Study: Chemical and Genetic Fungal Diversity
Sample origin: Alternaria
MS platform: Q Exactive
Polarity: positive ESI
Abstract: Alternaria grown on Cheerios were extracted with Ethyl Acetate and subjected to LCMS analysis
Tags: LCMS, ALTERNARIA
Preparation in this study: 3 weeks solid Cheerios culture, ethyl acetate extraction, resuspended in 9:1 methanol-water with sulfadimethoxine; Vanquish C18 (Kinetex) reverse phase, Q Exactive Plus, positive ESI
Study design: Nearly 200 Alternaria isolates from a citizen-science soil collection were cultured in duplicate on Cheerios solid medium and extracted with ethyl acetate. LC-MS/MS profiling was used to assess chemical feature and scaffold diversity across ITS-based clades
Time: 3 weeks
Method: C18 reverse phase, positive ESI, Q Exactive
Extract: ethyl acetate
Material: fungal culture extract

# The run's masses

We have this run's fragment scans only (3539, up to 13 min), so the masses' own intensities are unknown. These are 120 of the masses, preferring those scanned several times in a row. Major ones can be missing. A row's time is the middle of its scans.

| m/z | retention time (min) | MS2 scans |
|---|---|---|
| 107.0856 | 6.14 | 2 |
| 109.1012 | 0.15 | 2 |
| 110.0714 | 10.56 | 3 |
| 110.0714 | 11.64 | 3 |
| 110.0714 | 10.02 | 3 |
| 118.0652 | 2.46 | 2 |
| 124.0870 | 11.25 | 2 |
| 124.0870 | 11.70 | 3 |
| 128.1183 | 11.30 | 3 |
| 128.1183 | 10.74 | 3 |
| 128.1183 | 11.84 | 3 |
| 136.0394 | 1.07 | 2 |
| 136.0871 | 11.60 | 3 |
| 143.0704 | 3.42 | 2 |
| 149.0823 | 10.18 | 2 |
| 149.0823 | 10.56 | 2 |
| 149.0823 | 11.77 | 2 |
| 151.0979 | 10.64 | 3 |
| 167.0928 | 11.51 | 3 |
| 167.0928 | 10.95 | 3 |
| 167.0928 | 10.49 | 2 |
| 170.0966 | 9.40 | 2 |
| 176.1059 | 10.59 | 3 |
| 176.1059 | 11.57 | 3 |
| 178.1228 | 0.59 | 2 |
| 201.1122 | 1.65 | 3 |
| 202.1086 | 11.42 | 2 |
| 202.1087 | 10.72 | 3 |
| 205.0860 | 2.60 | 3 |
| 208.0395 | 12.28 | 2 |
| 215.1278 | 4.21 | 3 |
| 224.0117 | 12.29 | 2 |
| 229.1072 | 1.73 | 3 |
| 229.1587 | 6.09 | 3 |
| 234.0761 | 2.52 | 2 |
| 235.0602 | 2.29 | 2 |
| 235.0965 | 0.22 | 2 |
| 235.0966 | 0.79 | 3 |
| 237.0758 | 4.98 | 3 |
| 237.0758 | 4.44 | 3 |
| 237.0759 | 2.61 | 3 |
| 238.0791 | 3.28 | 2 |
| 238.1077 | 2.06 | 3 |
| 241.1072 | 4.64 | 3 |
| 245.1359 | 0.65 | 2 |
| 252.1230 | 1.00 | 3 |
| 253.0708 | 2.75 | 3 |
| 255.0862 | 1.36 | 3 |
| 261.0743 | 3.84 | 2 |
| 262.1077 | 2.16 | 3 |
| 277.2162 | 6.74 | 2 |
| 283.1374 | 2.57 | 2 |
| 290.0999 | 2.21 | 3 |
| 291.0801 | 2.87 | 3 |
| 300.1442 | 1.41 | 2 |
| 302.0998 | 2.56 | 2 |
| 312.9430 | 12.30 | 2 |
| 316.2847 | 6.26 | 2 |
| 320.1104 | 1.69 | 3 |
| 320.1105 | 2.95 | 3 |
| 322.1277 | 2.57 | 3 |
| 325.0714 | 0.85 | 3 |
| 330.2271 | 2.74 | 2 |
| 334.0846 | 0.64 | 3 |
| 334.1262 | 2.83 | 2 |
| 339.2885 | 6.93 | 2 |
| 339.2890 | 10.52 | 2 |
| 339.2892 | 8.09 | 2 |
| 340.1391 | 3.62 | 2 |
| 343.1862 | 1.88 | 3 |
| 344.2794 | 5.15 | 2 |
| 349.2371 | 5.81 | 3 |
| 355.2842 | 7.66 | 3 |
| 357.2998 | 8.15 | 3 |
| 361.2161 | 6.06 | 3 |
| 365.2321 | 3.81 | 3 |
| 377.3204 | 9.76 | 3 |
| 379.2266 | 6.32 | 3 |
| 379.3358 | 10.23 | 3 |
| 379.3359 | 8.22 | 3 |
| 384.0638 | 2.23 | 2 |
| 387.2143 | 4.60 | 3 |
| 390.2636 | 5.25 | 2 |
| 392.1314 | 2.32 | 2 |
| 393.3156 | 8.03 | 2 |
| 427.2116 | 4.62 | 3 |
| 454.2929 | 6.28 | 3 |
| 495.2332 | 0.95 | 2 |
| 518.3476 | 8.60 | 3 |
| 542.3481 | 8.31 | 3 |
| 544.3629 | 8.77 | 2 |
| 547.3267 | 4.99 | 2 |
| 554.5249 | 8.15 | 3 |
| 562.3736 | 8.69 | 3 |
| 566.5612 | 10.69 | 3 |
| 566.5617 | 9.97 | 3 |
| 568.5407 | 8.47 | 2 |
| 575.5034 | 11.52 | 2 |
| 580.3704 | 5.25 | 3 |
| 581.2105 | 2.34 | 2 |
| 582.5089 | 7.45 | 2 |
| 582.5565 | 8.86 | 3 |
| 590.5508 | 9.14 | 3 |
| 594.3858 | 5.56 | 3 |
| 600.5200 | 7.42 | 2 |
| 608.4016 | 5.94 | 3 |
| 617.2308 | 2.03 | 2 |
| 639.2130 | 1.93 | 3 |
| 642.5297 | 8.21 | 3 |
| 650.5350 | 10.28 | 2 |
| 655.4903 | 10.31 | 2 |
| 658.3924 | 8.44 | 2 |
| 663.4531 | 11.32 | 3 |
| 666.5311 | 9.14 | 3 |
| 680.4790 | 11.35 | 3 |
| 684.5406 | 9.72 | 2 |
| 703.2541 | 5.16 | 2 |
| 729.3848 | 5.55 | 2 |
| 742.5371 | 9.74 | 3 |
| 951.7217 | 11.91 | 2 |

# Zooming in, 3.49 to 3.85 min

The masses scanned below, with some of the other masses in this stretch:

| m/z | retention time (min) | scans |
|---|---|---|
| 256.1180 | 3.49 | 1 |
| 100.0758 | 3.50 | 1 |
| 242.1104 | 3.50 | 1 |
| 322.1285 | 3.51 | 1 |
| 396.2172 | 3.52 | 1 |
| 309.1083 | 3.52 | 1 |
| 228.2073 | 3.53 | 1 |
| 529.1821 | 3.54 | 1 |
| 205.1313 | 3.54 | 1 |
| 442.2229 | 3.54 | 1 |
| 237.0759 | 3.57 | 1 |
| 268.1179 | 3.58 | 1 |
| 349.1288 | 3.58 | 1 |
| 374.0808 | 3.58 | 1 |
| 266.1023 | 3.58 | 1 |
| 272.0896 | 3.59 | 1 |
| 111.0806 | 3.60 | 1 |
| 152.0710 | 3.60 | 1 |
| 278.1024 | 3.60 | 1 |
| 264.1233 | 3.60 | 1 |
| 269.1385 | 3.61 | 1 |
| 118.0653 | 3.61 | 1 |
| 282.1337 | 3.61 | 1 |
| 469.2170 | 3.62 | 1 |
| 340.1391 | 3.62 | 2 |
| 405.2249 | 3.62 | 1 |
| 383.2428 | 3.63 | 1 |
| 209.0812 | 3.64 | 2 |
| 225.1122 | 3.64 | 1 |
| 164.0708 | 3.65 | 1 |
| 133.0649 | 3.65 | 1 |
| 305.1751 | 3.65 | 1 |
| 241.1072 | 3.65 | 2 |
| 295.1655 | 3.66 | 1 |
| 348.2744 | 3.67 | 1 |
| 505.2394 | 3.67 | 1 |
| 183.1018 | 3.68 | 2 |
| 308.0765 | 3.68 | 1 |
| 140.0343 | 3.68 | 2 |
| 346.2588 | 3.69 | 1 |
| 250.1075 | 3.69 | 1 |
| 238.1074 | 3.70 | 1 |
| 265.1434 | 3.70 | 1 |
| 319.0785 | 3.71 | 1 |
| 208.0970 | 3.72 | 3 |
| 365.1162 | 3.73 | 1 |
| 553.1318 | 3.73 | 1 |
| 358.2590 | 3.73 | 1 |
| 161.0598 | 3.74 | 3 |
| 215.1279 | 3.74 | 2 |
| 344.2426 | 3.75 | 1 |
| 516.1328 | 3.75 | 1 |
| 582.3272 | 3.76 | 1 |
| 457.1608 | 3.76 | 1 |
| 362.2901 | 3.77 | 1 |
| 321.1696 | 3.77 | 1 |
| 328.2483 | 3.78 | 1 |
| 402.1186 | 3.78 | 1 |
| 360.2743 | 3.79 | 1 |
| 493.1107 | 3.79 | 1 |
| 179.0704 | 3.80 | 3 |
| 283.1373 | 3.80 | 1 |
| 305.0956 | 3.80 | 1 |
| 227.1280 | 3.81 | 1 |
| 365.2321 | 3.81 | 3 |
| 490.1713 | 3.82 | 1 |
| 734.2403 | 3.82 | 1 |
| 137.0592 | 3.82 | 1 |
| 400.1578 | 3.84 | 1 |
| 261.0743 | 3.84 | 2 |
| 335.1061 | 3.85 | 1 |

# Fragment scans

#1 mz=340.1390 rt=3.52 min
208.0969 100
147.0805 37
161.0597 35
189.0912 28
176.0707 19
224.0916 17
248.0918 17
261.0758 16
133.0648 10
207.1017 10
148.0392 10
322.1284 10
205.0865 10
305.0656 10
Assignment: Likely formula C16H21NO7 ([M+H]+, ion C16H22NO7+). Confidence 0.98.
Annotated peaks: 322.1284: C16H20NO6+ loss of H2O; 261.0758: C14H13O5+; 248.0918: C13H14NO4+ loss of C3H8O3; 224.0916: C11H14NO4+ loss of C5H8O3; 208.0969: C11H14NO3+ loss of C5H8O4; 207.1017: C12H15O3+ loss of C4H7NO4; 205.0865: C12H13O3+ loss of C4H9NO4; 189.0912: C12H13O2+ loss of C4H9NO5; 176.0707: C10H10NO2+ loss of C6H12O5; 161.0597: C10H9O2+ loss of C6H13NO5; 148.0392: C8H6NO2+ loss of C8H16O5; 147.0805: C10H11O+ loss of C6H11NO6; 133.0648: C9H9O+

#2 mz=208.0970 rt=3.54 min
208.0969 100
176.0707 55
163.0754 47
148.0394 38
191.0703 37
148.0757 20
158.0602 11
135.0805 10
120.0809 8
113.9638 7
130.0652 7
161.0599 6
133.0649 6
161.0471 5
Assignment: Ion formula C11H14NO3+; adduct and structure open. Confidence 1.00.
Annotated peaks: 208.0969: precursor; 191.0703: C11H11O3+ loss of NH3; 176.0707: C10H10NO2+ loss of CH4O; 163.0754: C10H11O2+ loss of CH3NO; 161.0599: C10H9O2+ loss of CH5NO; 158.0602: C10H8NO+; 148.0757: C9H10NO+ loss of C2H4O2; 148.0394: C8H6NO2+ loss of C3H8O; 135.0805: C9H11O+ loss of C2H3NO2; 133.0649: C9H9O+ loss of C2H5NO2; 130.0652: C9H8N+ loss of C2H6O3; 120.0809: C8H10N+ loss of C3H4O3

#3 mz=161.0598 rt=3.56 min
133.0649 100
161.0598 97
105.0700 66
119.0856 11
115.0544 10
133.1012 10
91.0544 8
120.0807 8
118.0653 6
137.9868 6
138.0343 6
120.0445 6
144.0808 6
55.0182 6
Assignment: Ion formula C10H9O2+; adduct and structure open. Confidence 1.00.
Annotated peaks: 161.0598: precursor; 133.0649: C9H9O+ loss of CO; 115.0544: C9H7+ loss of CH2O2; 105.0700: C8H9+ loss of C2O2; 91.0544: C7H7+ loss of C3H2O2; 55.0182: C3H3O+ loss of C7H6O

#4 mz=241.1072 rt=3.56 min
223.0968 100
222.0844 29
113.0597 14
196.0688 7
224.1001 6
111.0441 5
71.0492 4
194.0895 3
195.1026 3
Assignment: Likely formula C12H16O5 ([M+H]+, ion C12H17O5+). Confidence 0.96.
Annotated peaks: 223.0968: C12H15O4+ loss of H2O; 113.0597: C6H9O2+ loss of C6H8O3; 111.0441: C6H7O2+ loss of C6H10O3

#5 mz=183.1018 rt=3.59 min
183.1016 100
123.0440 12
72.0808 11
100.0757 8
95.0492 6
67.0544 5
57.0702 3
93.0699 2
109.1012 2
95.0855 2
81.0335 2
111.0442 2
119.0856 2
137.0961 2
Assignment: Ion formula C10H15O3+; adduct and structure open. Confidence 0.98.
Annotated peaks: 183.1016: precursor; 137.0961: C9H13O+ loss of CH2O2; 123.0440: C7H7O2+ loss of C3H8O; 119.0856: C9H11+ loss of CH2O2 + H2O; 111.0442: C6H7O2+ loss of C4H8O; 109.1012: C8H13+ loss of C2H2O3; 95.0855: C7H11+ loss of C3H4O3; 95.0492: C6H7O+ loss of C4H8O2; 93.0699: C7H9+ loss of C3H6O3; 81.0335: C5H5O+ loss of C5H10O2; 67.0544: C5H7+ loss of C5H8O3; 57.0702: C4H9+ loss of C6H6O3

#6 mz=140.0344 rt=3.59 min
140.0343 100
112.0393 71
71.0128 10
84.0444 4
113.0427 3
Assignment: Ion formula C6H6NO3+; adduct and structure open. Confidence 1.00.
Annotated peaks: 140.0343: precursor; 112.0393: C5H6NO2+ loss of CO; 84.0444: C4H6NO+ loss of C2O2; 71.0128: C3H3O2+ loss of C3H3NO

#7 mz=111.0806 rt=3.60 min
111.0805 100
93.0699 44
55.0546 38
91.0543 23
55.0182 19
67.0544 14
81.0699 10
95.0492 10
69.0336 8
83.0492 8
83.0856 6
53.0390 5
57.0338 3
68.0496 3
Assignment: Ion formula C7H11O+; adduct and structure open. Confidence 1.00.
Annotated peaks: 111.0805: precursor; 95.0492: C6H7O+ loss of CH4; 93.0699: C7H9+ loss of H2O; 83.0856: C6H11+ loss of CO; 83.0492: C5H7O+ loss of C2H4; 81.0699: C6H9+ loss of CH2O; 69.0336: C4H5O+ loss of C3H6; 67.0544: C5H7+ loss of C2H4O; 57.0338: C3H5O+ loss of C4H6; 55.0546: C4H7+ loss of C3H4O; 55.0182: C3H3O+ loss of C4H8; 53.0390: C4H5+ loss of C3H6O

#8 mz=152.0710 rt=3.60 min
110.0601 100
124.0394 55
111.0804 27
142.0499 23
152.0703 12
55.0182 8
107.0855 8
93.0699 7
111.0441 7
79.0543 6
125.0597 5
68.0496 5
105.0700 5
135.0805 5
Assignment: Ion formula C8H10NO2+; adduct and structure open. Confidence 1.00.
Annotated peaks: 152.0703: precursor; 125.0597: C7H9O2+ loss of HCN; 124.0394: C6H6NO2+ loss of C2H4; 111.0441: C6H7O2+ loss of C2H3N; 110.0601: C6H8NO+ loss of C2H2O; 93.0699: C7H9+ loss of CHNO2; 79.0543: C6H7+ loss of C2H3NO2; 68.0496: C4H6N+ loss of C4H4O2; 55.0182: C3H3O+ loss of C5H7NO
Possible structures for C8H9NO2 [M+H]+ (probability): 17% Acetaminophen, CC(=O)Nc1ccc(O)cc1; 83% not listed

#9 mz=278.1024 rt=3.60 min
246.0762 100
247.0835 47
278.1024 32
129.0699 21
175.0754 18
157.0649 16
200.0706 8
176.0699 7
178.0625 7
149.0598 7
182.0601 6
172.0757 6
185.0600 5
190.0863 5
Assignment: Likely formula C14H15NO5 ([M+H]+, ion C14H16NO5+). Confidence 0.93.
Annotated peaks: 278.1024: precursor; 247.0835: C13H13NO4+•; 246.0762: C13H12NO4+ loss of CH4O; 200.0706: C12H10NO2+ loss of C2H6O3; 190.0863: C11H12NO2+ loss of C3H4O3; 185.0600: C12H9O2+ loss of C2H7NO3; 182.0601: C12H8NO+; 176.0699: C10H10NO2+ loss of C4H6O3; 175.0754: C11H11O2+ loss of C3H5NO3; 172.0757: C11H10NO+ loss of C3H6O4; 157.0649: C11H9O+ loss of C3H7NO4; 149.0598: C9H9O2+ loss of C5H7NO3; 129.0699: C10H9+ loss of C4H7NO5

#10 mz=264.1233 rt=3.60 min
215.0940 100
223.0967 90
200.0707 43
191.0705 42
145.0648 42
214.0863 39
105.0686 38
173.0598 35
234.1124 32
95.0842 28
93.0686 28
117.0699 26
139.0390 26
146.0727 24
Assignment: Ion formula C14H18NO4+; adduct and structure open. Confidence 1.00.
Annotated peaks: 234.1124: C13H16NO3+ loss of CH2O; 223.0967: C12H15O4+ loss of C2H3N; 215.0940: C13H13NO2+•; 214.0863: C13H12NO2+; 200.0707: C12H10NO2+; 191.0705: C11H11O3+ loss of C3H7NO; 173.0598: C11H9O2+ loss of C3H9NO2; 146.0727: C10H10O+•; 145.0648: C10H9O+ loss of C4H9NO3; 139.0390: C7H7O3+ loss of C7H11NO; 117.0699: C9H9+ loss of C5H9NO4

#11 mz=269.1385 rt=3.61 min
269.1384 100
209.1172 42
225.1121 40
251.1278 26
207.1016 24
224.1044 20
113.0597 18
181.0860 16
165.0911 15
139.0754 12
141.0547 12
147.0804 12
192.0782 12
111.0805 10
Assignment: Ion formula C14H21O5+; adduct and structure open. Confidence 1.00.
Annotated peaks: 269.1384: precursor; 251.1278: C14H19O4+ loss of H2O; 225.1121: C12H17O4+ loss of C2H4O; 224.1044: C12H16O4+•; 209.1172: C12H17O3+ loss of C2H4O2; 207.1016: C12H15O3+ loss of C2H6O2; 192.0782: C11H12O3+•; 181.0860: C10H13O3+ loss of C4H8O2; 165.0911: C10H13O2+ loss of C4H8O3; 147.0804: C10H11O+ loss of C4H10O4; 141.0547: C7H9O3+ loss of C7H12O2; 139.0754: C8H11O2+ loss of C6H10O3; 113.0597: C6H9O2+ loss of C8H12O3; 111.0805: C7H11O+ loss of C7H10O4

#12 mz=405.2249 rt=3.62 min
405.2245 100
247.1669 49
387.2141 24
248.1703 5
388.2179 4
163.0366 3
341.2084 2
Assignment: Likely formula C21H34O6 ([M+Na]+, ion C21H34NaO6+). Confidence 0.93. Class: Prenol lipids.
Annotated peaks: 405.2245: precursor; 387.2141: C21H32NaO5+ loss of H2O; 341.2084: C20H30NaO3+ loss of CH2O2 + H2O; 247.1669: C14H24NaO2+ loss of C7H10O4; 163.0366: C7H8NaO3+

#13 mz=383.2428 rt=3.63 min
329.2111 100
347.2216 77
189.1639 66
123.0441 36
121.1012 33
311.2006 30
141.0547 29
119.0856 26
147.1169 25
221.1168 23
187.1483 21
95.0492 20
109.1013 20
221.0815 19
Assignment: Comes out with scan 12, and the two masses fit one molecule, C21H34O6, as [M+Na]+ there and [M+H]+ here. So this ion is probably C21H35O6+.
Annotated peaks: 347.2216: C21H31O4+ loss of 2 H2O; 329.2111: C21H29O3+ loss of 3 H2O; 311.2006: C21H27O2+; 221.1168: C13H17O3+ loss of C8H18O3; 189.1639: C14H21+ loss of C7H14O6; 187.1483: C14H19+ loss of C7H16O6; 147.1169: C11H15+; 141.0547: C7H9O3+; 123.0441: C7H7O2+; 119.0856: C9H11+; 109.1013: C8H13+; 95.0492: C6H7O+

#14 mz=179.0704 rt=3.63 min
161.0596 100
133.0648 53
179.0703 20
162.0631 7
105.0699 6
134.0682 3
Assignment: Ion formula C10H11O3+; adduct and structure open. Confidence 1.00. Class: Cinnamic acids and derivatives.
Annotated peaks: 179.0703: precursor; 161.0596: C10H9O2+ loss of H2O; 133.0648: C9H9O+ loss of CH2O2; 105.0699: C8H9+ loss of C2H2O3

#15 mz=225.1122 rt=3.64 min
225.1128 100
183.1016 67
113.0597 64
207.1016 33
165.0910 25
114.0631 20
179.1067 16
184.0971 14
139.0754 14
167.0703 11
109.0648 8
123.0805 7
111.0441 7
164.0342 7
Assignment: Ion formula C12H17O4+; adduct and structure open. Confidence 1.00.
Annotated peaks: 225.1128: precursor; 207.1016: C12H15O3+ loss of H2O; 183.1016: C10H15O3+ loss of C2H2O; 179.1067: C11H15O2+ loss of CH2O2; 167.0703: C9H11O3+ loss of C3H6O; 165.0910: C10H13O2+ loss of C2H4O2; 139.0754: C8H11O2+ loss of C4H6O2; 123.0805: C8H11O+ loss of C4H6O3; 113.0597: C6H9O2+ loss of C6H8O2; 111.0441: C6H7O2+ loss of C6H10O2; 109.0648: C7H9O+ loss of C5H8O3

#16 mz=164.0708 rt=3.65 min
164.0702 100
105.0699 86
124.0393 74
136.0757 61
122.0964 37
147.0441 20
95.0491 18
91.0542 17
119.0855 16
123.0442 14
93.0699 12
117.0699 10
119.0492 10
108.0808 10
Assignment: Ion formula C9H10NO2+; adduct and structure open. Confidence 1.00.
Annotated peaks: 164.0702: precursor; 147.0441: C9H7O2+ loss of NH3; 136.0757: C8H10NO+ loss of CO; 124.0393: C6H6NO2+ loss of C3H4; 123.0442: C7H7O2+ loss of C2H3N; 119.0492: C8H7O+ loss of CH3NO; 108.0808: C7H10N+ loss of C2O2; 105.0699: C8H9+ loss of CHNO2; 95.0491: C6H7O+ loss of C3H3NO; 93.0699: C7H9+ loss of C2HNO2; 91.0542: C7H7+ loss of C2H3NO2
Possible structures for C9H11NO3 [M+H-H2O]+ (probability): 14% Tyrosine, NC(Cc1ccc(O)cc1)C(=O)O; 86% not listed

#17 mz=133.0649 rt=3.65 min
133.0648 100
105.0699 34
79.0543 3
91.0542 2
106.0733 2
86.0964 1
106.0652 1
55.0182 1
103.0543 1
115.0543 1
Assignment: Ion formula C9H9O+; adduct and structure open. Possibly formed in the source. Confidence 1.00.
Annotated peaks: 133.0648: precursor; 105.0699: C8H9+ loss of CO; 91.0542: C7H7+ loss of C2H2O; 79.0543: C6H7+ loss of C3H2O

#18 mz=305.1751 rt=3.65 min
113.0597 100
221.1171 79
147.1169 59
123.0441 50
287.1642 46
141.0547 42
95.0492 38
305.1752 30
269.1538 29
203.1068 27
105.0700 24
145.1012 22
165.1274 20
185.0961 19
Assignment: Ion formula C18H25O4+; adduct and structure open. Confidence 1.00.
Annotated peaks: 305.1752: precursor; 287.1642: C18H23O3+ loss of H2O; 269.1538: C18H21O2+ loss of 2 H2O; 221.1171: C13H17O3+ loss of C5H8O; 203.1068: C13H15O2+ loss of C5H10O2; 185.0961: C13H13O+ loss of C5H12O3; 165.1274: C11H17O+ loss of C7H8O3; 147.1169: C11H15+ loss of C7H10O4; 145.1012: C11H13+ loss of C7H12O4; 141.0547: C7H9O3+ loss of C11H16O; 123.0441: C7H7O2+ loss of C11H18O2; 113.0597: C6H9O2+ loss of C12H16O2; 105.0700: C8H9+; 95.0492: C6H7O+

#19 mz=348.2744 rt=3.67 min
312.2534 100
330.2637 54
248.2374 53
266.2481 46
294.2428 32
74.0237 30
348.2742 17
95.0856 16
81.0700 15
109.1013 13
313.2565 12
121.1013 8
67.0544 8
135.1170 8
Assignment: Likely formula C18H37NO5 ([M+H]+, ion C18H38NO5+). Confidence 1.00.
Annotated peaks: 348.2742: precursor; 330.2637: C18H36NO4+ loss of H2O; 312.2534: C18H34NO3+ loss of 2 H2O; 294.2428: C18H32NO2+ loss of 3 H2O; 266.2481: C17H32NO+; 248.2374: C17H30N+; 135.1170: C10H15+; 109.1013: C8H13+; 95.0856: C7H11+; 81.0700: C6H9+; 74.0237: C2H4NO2+; 67.0544: C5H7+

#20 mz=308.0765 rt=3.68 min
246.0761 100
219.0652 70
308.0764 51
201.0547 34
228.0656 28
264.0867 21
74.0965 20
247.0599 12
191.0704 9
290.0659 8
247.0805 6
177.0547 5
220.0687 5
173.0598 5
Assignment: Likely formula C14H13NO7 ([M+H]+, ion C14H14NO7+). Confidence 0.91.
Annotated peaks: 308.0764: precursor; 290.0659: C14H12NO6+ loss of H2O; 264.0867: C13H14NO5+ loss of CO2; 247.0599: C13H11O5+ loss of CH3NO2; 246.0761: C13H12NO4+ loss of CH2O3; 228.0656: C13H10NO3+ loss of CH4O4; 219.0652: C12H11O4+ loss of C2H3NO3; 201.0547: C12H9O3+ loss of C2H5NO4; 191.0704: C11H11O3+ loss of C3H3NO4; 177.0547: C10H9O3+ loss of C4H5NO4; 173.0598: C11H9O2+ loss of C3H5NO5

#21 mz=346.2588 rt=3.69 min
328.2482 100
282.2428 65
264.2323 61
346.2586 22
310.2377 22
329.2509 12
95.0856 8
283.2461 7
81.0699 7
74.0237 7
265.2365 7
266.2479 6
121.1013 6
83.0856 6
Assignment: Likely formula C18H35NO5 ([M+H]+, ion C18H36NO5+). Confidence 0.98.
Annotated peaks: 346.2586: precursor; 328.2482: C18H34NO4+ loss of H2O; 310.2377: C18H32NO3+ loss of 2 H2O; 282.2428: C17H32NO2+ loss of CH2O2 + H2O; 266.2479: C17H32NO+ loss of CH4O4; 264.2323: C17H30NO+; 95.0856: C7H11+; 83.0856: C6H11+; 81.0699: C6H9+; 74.0237: C2H4NO2+

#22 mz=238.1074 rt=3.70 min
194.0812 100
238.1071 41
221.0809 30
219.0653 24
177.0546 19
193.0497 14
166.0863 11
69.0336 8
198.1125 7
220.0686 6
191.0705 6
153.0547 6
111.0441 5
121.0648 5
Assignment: Ion formula C12H16NO4+; adduct and structure open. Confidence 0.98.
Annotated peaks: 238.1071: precursor; 221.0809: C12H13O4+ loss of NH3; 194.0812: C10H12NO3+ loss of C2H4O; 193.0497: C10H9O4+ loss of C2H7N; 191.0705: C11H11O3+ loss of CH5NO; 177.0546: C10H9O3+ loss of C2H7NO; 166.0863: C9H12NO2+ loss of C3H4O2; 153.0547: C8H9O3+ loss of C4H7NO; 121.0648: C8H9O+ loss of C4H7NO3; 111.0441: C6H7O2+ loss of C6H9NO2; 69.0336: C4H5O+ loss of C8H11NO3

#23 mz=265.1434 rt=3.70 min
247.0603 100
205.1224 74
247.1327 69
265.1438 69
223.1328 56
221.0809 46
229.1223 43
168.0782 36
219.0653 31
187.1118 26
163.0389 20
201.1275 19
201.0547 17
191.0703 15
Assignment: Likely formula C15H20O4 ([M+H]+, ion C15H21O4+). Confidence 0.84.
Annotated peaks: 265.1438: precursor; 247.1327: C15H19O3+ loss of H2O; 229.1223: C15H17O2+ loss of 2 H2O; 223.1328: C13H19O3+ loss of C2H2O; 221.0809: C12H13O4+ loss of C3H8; 205.1224: C13H17O2+ loss of C2H4O2; 201.1275: C14H17O+ loss of CH2O2 + H2O; 191.0703: C11H11O3+ loss of C4H10O; 187.1118: C13H15O+ loss of C2H6O3; 168.0782: C9H12O3+•; 163.0389: C9H7O3+ loss of C6H14O

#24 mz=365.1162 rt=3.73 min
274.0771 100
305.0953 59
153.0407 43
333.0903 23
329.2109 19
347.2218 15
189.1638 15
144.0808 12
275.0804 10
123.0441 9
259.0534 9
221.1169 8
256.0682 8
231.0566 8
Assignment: Mass differences fit CH4O to 333.0903, C2H4O2 to 305.0953. Low-mass fragments fit 144.0808 C10H10N+, 123.0441 C7H7O2+. No confident formula. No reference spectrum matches.

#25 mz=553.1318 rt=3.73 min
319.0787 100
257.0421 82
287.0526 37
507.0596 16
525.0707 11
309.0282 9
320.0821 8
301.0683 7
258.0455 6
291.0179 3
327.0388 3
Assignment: Ion formula C26H26NaO12+; adduct and structure open. Confidence 0.95.
Annotated peaks: 319.0787: C14H16NaO7+; 301.0683: C14H14NaO6+; 287.0526: C13H12NaO6+; 257.0421: C12H10NaO5+

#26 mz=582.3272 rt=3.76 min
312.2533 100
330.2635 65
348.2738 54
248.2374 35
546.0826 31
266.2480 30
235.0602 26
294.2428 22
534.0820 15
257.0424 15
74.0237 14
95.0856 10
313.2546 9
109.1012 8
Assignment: Tentative composition C30H48NO10+. Confidence 0.79.
Annotated peaks: 348.2738: C18H38NO5+; 330.2635: C18H36NO4+; 312.2533: C18H34NO3+; 294.2428: C18H32NO2+; 266.2480: C17H32NO+; 248.2374: C17H30N+; 235.0602: C12H11O5+; 109.1012: C8H13+; 95.0856: C7H11+

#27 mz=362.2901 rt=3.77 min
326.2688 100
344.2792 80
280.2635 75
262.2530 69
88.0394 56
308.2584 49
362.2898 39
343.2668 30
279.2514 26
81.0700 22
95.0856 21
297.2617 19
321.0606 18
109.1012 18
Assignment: Likely formula C19H39NO5 ([M+H]+, ion C19H40NO5+). Confidence 0.97.
Annotated peaks: 362.2898: precursor; 344.2792: C19H38NO4+ loss of H2O; 326.2688: C19H36NO3+ loss of 2 H2O; 308.2584: C19H34NO2+ loss of 3 H2O; 280.2635: C18H34NO+; 262.2530: C18H32N+; 109.1012: C8H13+; 95.0856: C7H11+; 88.0394: C3H6NO2+; 81.0700: C6H9+

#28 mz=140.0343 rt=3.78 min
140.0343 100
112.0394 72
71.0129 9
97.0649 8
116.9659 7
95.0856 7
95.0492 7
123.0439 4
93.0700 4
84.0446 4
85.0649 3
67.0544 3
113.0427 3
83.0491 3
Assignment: Likely formula C6H5NO3 ([M+H]+, ion C6H6NO3+). Confidence 0.72.
Annotated peaks: 140.0343: precursor; 112.0394: C5H6NO2+ loss of CO; 84.0446: C4H6NO+ loss of C2O2; 71.0129: C3H3O2+ loss of C3H3NO

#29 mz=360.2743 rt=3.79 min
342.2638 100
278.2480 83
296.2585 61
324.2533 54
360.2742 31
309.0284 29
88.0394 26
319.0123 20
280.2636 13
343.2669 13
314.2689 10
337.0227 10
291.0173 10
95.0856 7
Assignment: Likely formula C19H37NO5 ([M+H]+, ion C19H38NO5+). Confidence 0.83.
Annotated peaks: 360.2742: precursor; 342.2638: C19H36NO4+ loss of H2O; 324.2533: C19H34NO3+ loss of 2 H2O; 314.2689: C18H36NO3+ loss of CH2O2; 296.2585: C18H34NO2+ loss of CH2O2 + H2O; 280.2636: C18H34NO+ loss of CH4O4; 278.2480: C18H32NO+; 95.0856: C7H11+; 88.0394: C3H6NO2+

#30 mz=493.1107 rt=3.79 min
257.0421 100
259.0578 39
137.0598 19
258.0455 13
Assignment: Tentative composition C24H22NaO10+. Confidence 0.55.
Annotated peaks: 259.0578: C12H12NaO5+; 257.0421: C12H10NaO5+; 137.0598: C8H9O2+

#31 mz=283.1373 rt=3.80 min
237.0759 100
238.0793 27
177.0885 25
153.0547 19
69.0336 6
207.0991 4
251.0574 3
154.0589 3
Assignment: Low-mass fragments fit 153.0547 C8H9O3+, 69.0336 C4H5O+. No confident formula. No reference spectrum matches.

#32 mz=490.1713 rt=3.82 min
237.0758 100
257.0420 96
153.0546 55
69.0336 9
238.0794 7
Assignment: Tentative composition C24H28NO10+. This ion alone may not settle the call. Confidence 0.54.
Annotated peaks: 237.0758: C12H13O5+; 153.0546: C8H9O3+; 69.0336: C4H5O+

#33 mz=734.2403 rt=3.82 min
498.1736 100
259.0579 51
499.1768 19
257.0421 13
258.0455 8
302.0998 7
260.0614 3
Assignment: Tentative formulas, best first: C36H41NNaO14+, score 0.17. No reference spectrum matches.

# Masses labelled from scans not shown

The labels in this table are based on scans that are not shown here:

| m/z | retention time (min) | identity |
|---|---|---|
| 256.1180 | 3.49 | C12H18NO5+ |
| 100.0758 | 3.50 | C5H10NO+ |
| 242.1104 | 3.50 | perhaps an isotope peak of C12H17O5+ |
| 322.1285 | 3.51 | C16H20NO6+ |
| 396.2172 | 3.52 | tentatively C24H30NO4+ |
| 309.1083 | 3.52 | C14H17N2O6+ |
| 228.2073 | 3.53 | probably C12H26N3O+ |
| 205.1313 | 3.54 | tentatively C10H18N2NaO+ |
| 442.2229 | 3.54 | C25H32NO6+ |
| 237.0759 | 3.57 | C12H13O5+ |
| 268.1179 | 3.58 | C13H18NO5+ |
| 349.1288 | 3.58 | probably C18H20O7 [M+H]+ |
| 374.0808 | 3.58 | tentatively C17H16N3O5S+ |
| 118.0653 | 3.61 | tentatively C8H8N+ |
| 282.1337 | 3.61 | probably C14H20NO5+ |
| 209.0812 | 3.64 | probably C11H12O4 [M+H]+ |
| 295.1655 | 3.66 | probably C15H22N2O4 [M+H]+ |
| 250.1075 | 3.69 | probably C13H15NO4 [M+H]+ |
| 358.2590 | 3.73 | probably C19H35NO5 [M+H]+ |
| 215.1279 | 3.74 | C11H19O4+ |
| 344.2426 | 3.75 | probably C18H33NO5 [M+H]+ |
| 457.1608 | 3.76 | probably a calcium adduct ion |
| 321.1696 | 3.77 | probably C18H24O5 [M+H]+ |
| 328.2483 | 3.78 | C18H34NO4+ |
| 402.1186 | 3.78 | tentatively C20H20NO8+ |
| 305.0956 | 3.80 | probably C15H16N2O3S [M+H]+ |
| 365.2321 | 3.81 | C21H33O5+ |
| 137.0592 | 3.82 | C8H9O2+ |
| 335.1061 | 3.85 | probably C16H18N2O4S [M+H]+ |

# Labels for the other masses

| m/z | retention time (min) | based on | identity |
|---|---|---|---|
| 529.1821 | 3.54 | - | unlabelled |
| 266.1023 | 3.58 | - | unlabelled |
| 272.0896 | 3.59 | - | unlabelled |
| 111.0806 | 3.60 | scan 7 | C7H11O+ |
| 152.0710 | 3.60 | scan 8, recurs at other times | C8H10NO2+ (perhaps background, or a peak's tail) |
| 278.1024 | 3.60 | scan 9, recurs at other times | probably C14H15NO5 [M+H]+ (perhaps background, or a peak's tail) |
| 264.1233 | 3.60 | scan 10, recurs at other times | C14H18NO4+ (perhaps background, or a peak's tail) |
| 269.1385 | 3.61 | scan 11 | C14H21O5+ |
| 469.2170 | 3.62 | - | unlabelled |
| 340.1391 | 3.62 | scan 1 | probably C16H21NO7 [M+H]+ |
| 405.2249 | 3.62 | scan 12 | probably C21H34O6 [M+Na]+ |
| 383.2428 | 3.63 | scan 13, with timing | probably [M+H]+ of the molecule that gives 405.2249 (C21H34O6) |
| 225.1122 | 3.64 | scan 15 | C12H17O4+ |
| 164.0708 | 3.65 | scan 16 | C9H10NO2+ |
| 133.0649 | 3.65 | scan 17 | C9H9O+ |
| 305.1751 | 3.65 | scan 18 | C18H25O4+ |
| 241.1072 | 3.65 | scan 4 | probably C12H16O5 [M+H]+ |
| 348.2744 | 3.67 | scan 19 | probably C18H37NO5 [M+H]+ |
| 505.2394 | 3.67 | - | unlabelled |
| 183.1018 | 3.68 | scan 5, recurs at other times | C10H15O3+ (perhaps background, or a peak's tail) |
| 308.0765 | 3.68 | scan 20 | probably C14H13NO7 [M+H]+ |
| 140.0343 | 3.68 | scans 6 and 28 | probably C6H5NO3 [M+H]+ |
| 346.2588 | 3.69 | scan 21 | probably C18H35NO5 [M+H]+ |
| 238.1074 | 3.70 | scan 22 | C12H16NO4+ |
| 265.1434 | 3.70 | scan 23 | probably C15H20O4 [M+H]+ |
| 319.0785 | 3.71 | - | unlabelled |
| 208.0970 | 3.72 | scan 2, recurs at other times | C11H14NO3+ (perhaps background, or a peak's tail) |
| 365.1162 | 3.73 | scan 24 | unlabelled |
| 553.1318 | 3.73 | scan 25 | C26H26NaO12+ |
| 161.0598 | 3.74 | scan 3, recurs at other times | C10H9O2+ (perhaps background, or a peak's tail) |
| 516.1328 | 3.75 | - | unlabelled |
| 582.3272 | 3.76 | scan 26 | tentatively C30H48NO10+ |
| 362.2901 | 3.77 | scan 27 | probably C19H39NO5 [M+H]+ |
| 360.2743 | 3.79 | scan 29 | probably C19H37NO5 [M+H]+ |
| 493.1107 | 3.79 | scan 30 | tentatively C24H22NaO10+ |
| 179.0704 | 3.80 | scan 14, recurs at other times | C10H11O3+ (perhaps background, or a peak's tail) |
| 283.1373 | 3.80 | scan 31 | unlabelled |
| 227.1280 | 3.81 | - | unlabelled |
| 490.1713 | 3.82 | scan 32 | tentatively C24H28NO10+ |
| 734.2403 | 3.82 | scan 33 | unlabelled |
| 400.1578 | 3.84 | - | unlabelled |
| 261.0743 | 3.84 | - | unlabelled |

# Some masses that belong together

- At 3.62 min, 2 masses probably come from one molecule, C21H34O6: 405.2249 [M+Na]+ and 383.2428 [M+H]+.